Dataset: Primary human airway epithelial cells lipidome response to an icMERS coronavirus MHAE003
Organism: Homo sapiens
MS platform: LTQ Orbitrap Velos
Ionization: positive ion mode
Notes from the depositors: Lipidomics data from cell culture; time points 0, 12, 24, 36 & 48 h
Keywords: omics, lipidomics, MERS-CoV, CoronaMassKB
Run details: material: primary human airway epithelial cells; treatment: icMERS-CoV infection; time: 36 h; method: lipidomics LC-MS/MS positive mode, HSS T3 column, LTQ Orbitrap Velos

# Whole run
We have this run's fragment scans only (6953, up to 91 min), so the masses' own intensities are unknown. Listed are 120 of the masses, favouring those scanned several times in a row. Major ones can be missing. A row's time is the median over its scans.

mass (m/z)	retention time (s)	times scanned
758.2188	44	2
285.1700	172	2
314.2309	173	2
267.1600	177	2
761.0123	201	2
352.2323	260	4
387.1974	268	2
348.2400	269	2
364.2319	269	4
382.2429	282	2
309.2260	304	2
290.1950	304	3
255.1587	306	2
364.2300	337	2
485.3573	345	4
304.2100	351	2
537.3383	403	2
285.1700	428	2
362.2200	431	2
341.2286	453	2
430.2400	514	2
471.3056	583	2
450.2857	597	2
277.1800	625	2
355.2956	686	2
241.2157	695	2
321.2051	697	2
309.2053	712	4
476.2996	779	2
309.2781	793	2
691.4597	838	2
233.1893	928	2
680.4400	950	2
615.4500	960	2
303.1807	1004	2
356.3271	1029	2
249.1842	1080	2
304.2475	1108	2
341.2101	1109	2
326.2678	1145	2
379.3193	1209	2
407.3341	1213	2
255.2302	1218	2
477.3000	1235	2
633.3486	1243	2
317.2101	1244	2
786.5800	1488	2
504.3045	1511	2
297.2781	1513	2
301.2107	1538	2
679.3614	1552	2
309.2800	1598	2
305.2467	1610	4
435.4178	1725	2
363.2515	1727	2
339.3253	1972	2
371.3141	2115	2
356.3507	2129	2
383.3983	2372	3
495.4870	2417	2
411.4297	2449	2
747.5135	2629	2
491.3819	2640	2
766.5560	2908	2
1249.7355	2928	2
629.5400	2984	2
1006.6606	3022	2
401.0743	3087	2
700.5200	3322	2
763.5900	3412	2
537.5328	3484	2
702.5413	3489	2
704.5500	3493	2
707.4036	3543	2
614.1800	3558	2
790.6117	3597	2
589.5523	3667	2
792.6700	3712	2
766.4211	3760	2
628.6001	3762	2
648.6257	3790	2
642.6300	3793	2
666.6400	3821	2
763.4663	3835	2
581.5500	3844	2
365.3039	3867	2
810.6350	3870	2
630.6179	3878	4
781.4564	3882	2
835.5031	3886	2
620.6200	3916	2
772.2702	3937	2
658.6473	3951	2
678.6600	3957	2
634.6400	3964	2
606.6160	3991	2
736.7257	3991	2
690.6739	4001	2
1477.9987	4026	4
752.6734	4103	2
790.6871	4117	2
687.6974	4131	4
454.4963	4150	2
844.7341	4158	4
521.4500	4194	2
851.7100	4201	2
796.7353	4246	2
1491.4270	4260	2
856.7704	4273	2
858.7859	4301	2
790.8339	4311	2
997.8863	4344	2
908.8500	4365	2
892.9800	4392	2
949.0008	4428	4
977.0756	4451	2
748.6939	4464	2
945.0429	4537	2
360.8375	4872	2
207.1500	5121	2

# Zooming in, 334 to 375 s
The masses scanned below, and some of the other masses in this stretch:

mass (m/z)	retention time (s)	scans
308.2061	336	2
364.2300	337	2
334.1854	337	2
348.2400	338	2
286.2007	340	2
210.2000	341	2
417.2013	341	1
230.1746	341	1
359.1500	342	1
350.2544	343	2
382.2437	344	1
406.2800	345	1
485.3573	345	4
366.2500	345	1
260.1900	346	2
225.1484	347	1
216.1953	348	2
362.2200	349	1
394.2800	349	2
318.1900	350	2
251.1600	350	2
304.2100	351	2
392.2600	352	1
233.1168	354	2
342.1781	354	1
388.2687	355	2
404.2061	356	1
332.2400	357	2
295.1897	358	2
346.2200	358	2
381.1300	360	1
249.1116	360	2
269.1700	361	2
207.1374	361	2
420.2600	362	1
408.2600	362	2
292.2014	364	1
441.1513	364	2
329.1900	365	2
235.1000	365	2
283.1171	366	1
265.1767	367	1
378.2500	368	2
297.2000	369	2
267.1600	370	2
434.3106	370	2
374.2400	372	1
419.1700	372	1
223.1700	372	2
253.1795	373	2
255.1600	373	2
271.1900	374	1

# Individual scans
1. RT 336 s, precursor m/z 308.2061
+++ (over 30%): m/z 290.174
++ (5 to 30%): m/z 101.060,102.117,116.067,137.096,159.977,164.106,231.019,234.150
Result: Fragments with one fitting formula: 101.060 C5H9O2+.

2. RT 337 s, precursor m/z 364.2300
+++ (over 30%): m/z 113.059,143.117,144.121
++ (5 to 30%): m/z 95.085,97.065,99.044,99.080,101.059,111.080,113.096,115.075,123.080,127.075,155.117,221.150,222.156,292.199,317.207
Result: Fragments with one fitting formula: 123.080 C8H11O+, 115.075 C6H11O2+, 113.096 C7H13O+, 113.059 C6H9O2+, 99.080 C6H11O+, 99.044 C5H7O2+, 97.065 C6H9O+, 95.085 C7H11+.

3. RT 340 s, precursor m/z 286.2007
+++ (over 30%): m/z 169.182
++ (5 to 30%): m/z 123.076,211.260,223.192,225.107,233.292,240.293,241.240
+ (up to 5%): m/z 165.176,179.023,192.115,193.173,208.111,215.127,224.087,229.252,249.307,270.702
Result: Tentative composition C15H28NO4+. This scan alone may not settle the call. (p = 0.67)

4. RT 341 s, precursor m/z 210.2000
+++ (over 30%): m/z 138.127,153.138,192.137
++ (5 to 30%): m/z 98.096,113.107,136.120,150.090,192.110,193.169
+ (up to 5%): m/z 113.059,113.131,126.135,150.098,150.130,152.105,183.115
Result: Unknown.

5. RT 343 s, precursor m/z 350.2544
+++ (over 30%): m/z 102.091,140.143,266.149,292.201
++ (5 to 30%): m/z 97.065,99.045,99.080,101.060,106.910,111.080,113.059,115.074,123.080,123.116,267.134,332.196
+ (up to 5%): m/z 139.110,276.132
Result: Fragments with one fitting formula: 140.143 C9H18N+, 123.116 C9H15+, 123.080 C8H11O+, 113.059 C6H9O2+, 102.091 C5H12NO+, 101.060 C5H9O2+, 97.065 C6H9O+.

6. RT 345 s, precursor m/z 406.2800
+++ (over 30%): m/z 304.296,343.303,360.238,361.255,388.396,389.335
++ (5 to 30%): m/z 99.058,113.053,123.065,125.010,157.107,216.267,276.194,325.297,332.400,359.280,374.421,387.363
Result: Losses from the precursor: C2H6O to 360.238.

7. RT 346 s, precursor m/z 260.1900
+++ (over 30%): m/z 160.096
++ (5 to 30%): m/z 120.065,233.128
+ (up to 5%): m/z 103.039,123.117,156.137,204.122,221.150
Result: No annotation.

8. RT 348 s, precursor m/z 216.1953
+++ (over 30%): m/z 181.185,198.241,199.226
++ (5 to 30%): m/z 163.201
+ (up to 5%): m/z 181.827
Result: Tentative composition C12H26NO2+. Much of the strong signal is not assigned to this ion.

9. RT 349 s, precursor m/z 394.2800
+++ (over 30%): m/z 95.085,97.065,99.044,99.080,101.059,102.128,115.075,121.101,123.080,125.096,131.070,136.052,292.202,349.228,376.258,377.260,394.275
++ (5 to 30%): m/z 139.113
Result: Fragments with one fitting formula: 131.070 C6H11O3+, 125.096 C8H13O+, 121.101 C9H13+, 115.075 C6H11O2+, 102.128 C6H16N+, 99.080 C6H11O+, 99.044 C5H7O2+, 97.065 C6H9O+, 95.085 C7H11+.

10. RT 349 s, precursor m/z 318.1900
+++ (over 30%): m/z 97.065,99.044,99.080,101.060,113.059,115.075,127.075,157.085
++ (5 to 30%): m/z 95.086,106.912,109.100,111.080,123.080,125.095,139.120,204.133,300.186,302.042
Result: Tentative composition C15H28NO6+. (p = 0.87).
Peak assignments:
  157.085 = C8H13O3+
  127.075 = C7H11O2+
  123.080 = C8H11O+
  115.075 = C6H11O2+
  113.059 = C6H9O2+
  111.080 = C7H11O+
  109.100 = C8H13+
  101.060 = C5H9O2+
  99.080 = C6H11O+
  99.044 = C5H7O2+
  97.065 = C6H9O+
  95.086 = C7H11+

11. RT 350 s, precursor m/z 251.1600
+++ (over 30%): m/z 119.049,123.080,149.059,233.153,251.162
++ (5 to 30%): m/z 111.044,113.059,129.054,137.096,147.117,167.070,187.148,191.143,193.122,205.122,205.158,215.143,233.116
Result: Fragments with one fitting formula: 129.054 C6H9O3+, 113.059 C6H9O2+.

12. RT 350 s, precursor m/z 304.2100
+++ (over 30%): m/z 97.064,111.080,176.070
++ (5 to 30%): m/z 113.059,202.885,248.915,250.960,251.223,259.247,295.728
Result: Fragments with one fitting formula: 113.059 C6H9O2+, 111.080 C7H11O+.

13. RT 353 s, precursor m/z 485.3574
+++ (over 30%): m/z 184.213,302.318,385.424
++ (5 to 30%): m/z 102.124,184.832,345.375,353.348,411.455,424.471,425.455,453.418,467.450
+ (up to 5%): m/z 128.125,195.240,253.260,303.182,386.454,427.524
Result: Ion formula C26H49N2O6+; adduct and structure open. This scan alone may not settle the call. Much of the strong signal is not assigned to this ion.

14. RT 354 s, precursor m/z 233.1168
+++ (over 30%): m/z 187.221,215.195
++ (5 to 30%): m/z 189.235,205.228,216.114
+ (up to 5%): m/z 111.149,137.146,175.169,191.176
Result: Ion formula C14H17O3+; adduct and structure open. This scan alone may not settle the call. Much of the strong signal is not assigned to this ion.

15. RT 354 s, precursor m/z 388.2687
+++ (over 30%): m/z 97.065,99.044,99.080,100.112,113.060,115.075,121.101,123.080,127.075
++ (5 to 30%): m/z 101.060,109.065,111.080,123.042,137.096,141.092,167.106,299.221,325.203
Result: Fragments with one fitting formula: 137.096 C9H13O+, 127.075 C7H11O2+, 123.080 C8H11O+, 121.101 C9H13+, 115.075 C6H11O2+, 113.060 C6H9O2+, 111.080 C7H11O+, 109.065 C7H9O+, 101.060 C5H9O2+, 100.112 C6H14N+, 99.080 C6H11O+, 99.044 C5H7O2+, 97.065 C6H9O+. Tentative formulas, best first: C20H38NO6+ 0.30.

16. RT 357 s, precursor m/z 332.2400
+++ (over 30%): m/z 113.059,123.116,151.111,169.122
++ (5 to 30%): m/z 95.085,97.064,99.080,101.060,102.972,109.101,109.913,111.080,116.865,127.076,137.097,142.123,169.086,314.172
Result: Fragments with one fitting formula: 123.116 C9H15+, 113.059 C6H9O2+, 111.080 C7H11O+, 109.101 C8H13+, 101.060 C5H9O2+, 99.080 C6H11O+, 95.085 C7H11+.

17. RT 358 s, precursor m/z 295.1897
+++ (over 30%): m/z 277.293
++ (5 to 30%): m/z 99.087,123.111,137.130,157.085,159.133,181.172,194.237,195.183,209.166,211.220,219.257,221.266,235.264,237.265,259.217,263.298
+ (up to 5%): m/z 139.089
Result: Ion formula C17H27O4+; adduct and structure open. This scan alone may not settle the call. Much of the strong signal is not assigned to this ion.

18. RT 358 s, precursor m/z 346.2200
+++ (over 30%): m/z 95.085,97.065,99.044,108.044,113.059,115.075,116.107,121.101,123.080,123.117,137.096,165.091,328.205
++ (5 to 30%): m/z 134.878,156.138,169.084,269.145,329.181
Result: Fragments with one fitting formula: 137.096 C9H13O+, 123.117 C9H15+, 123.080 C8H11O+, 121.101 C9H13+, 116.107 C6H14NO+, 113.059 C6H9O2+, 99.044 C5H7O2+, 97.065 C6H9O+, 95.085 C7H11+. Tentative formulas, best first: C17H32NO6+ 0.19.

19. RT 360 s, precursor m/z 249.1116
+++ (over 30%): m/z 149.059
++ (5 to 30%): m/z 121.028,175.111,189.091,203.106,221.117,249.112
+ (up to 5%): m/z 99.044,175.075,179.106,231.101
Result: Ion formula C14H17O4+; adduct and structure open. (p = 1.00).
Peak assignments:
  249.112 = C14H17O4+ precursor
  231.101 = C14H15O3+ (H2O lost)
  221.117 = C13H17O3+ (CO lost)
  203.106 = C13H15O2+ (CH2O2 lost)
  189.091 = C12H13O2+ (C2H4O2 lost)
  175.111 = C12H15O+ (C2H2O3 lost)
  149.059 = C9H9O2+
  121.028 = C7H5O2+

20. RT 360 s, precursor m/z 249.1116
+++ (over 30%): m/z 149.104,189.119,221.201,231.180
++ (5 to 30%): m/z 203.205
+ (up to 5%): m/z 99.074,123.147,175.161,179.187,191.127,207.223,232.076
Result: Ion formula C14H17O4+; adduct and structure open. This scan alone may not settle the call. Much of the strong signal is not assigned to this ion.

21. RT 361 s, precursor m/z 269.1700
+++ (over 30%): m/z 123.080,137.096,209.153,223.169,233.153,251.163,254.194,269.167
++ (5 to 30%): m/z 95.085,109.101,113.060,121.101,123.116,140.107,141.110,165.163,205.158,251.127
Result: Not annotated.

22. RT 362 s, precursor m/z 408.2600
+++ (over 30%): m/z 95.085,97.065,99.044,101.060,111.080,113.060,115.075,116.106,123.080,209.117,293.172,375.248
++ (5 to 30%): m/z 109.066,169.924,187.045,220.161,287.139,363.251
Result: Fragments with one fitting formula: 123.080 C8H11O+, 115.075 C6H11O2+, 113.060 C6H9O2+, 111.080 C7H11O+, 99.044 C5H7O2+, 97.065 C6H9O+, 95.085 C7H11+.

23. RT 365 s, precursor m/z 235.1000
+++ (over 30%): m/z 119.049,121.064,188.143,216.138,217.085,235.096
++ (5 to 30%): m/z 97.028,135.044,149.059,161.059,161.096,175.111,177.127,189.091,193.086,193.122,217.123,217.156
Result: Unassigned.

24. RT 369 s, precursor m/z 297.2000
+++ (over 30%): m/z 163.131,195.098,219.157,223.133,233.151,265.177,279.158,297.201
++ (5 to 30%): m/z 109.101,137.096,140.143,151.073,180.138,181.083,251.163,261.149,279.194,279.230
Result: Fragments with one fitting formula: 140.143 C9H18N+, 137.096 C9H13O+, 109.101 C8H13+.

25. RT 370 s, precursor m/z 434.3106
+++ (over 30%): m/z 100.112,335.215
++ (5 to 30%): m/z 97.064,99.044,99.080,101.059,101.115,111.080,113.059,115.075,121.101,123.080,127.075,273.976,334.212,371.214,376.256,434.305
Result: Fragments with one fitting formula: 127.075 C7H11O2+, 123.080 C8H11O+, 121.101 C9H13+, 113.059 C6H9O2+, 100.112 C6H14N+, 99.080 C6H11O+, 99.044 C5H7O2+, 97.064 C6H9O+.

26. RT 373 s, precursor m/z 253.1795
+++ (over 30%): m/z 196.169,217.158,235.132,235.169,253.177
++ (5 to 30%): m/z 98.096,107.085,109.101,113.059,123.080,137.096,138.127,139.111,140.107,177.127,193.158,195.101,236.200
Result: Ion C15H25O3+, likely [M+H]+ of C15H24O3; structure open. (p = 0.89).
Peak assignments:
  253.177 = C15H25O3+ precursor
  235.169 = C15H23O2+ (H2O lost)
  217.158 = C15H21O+ (2 H2O lost)
  195.101 = C11H15O3+ (C4H10 lost)
  193.158 = C13H21O+ (C2H4O2 lost)
  177.127 = C12H17O+ (C3H8O2 lost)
  139.111 = C9H15O+
  137.096 = C9H13O+
  123.080 = C8H11O+
  113.059 = C6H9O2+
  109.101 = C8H13+
  107.085 = C8H11+

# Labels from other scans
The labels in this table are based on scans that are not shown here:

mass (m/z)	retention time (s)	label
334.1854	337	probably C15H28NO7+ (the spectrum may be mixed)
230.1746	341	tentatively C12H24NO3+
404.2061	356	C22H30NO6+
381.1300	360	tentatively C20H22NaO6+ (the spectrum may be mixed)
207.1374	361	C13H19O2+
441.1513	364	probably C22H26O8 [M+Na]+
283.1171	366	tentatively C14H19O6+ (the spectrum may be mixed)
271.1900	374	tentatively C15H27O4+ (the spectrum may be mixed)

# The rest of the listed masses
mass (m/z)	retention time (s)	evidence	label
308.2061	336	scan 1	no label
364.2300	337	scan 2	no label
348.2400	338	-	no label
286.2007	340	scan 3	tentatively C15H28NO4+
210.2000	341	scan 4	no label
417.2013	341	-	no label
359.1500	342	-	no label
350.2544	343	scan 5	no label
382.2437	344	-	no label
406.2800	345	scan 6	no label
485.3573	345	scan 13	probably C26H49N2O6+ (the spectrum may be mixed)
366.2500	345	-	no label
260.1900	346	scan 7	no label
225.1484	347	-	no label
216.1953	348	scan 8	tentatively C12H26NO2+ (the spectrum may be mixed)
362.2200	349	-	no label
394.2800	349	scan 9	no label
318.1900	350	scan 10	tentatively C15H28NO6+
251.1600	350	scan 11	no label
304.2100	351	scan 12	no label
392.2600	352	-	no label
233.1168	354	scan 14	probably C14H17O3+ (the spectrum may be mixed)
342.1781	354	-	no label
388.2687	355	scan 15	no label
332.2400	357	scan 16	no label
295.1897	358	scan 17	probably C17H27O4+ (the spectrum may be mixed)
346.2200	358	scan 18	no label
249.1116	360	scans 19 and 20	C14H17O4+
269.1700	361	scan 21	no label
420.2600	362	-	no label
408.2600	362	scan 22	no label
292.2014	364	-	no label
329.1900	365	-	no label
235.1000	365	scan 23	no label
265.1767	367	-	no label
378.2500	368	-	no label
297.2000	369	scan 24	no label
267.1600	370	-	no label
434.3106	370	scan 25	no label
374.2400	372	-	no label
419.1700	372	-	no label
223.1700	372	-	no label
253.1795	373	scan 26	probably C15H24O3 [M+H]+
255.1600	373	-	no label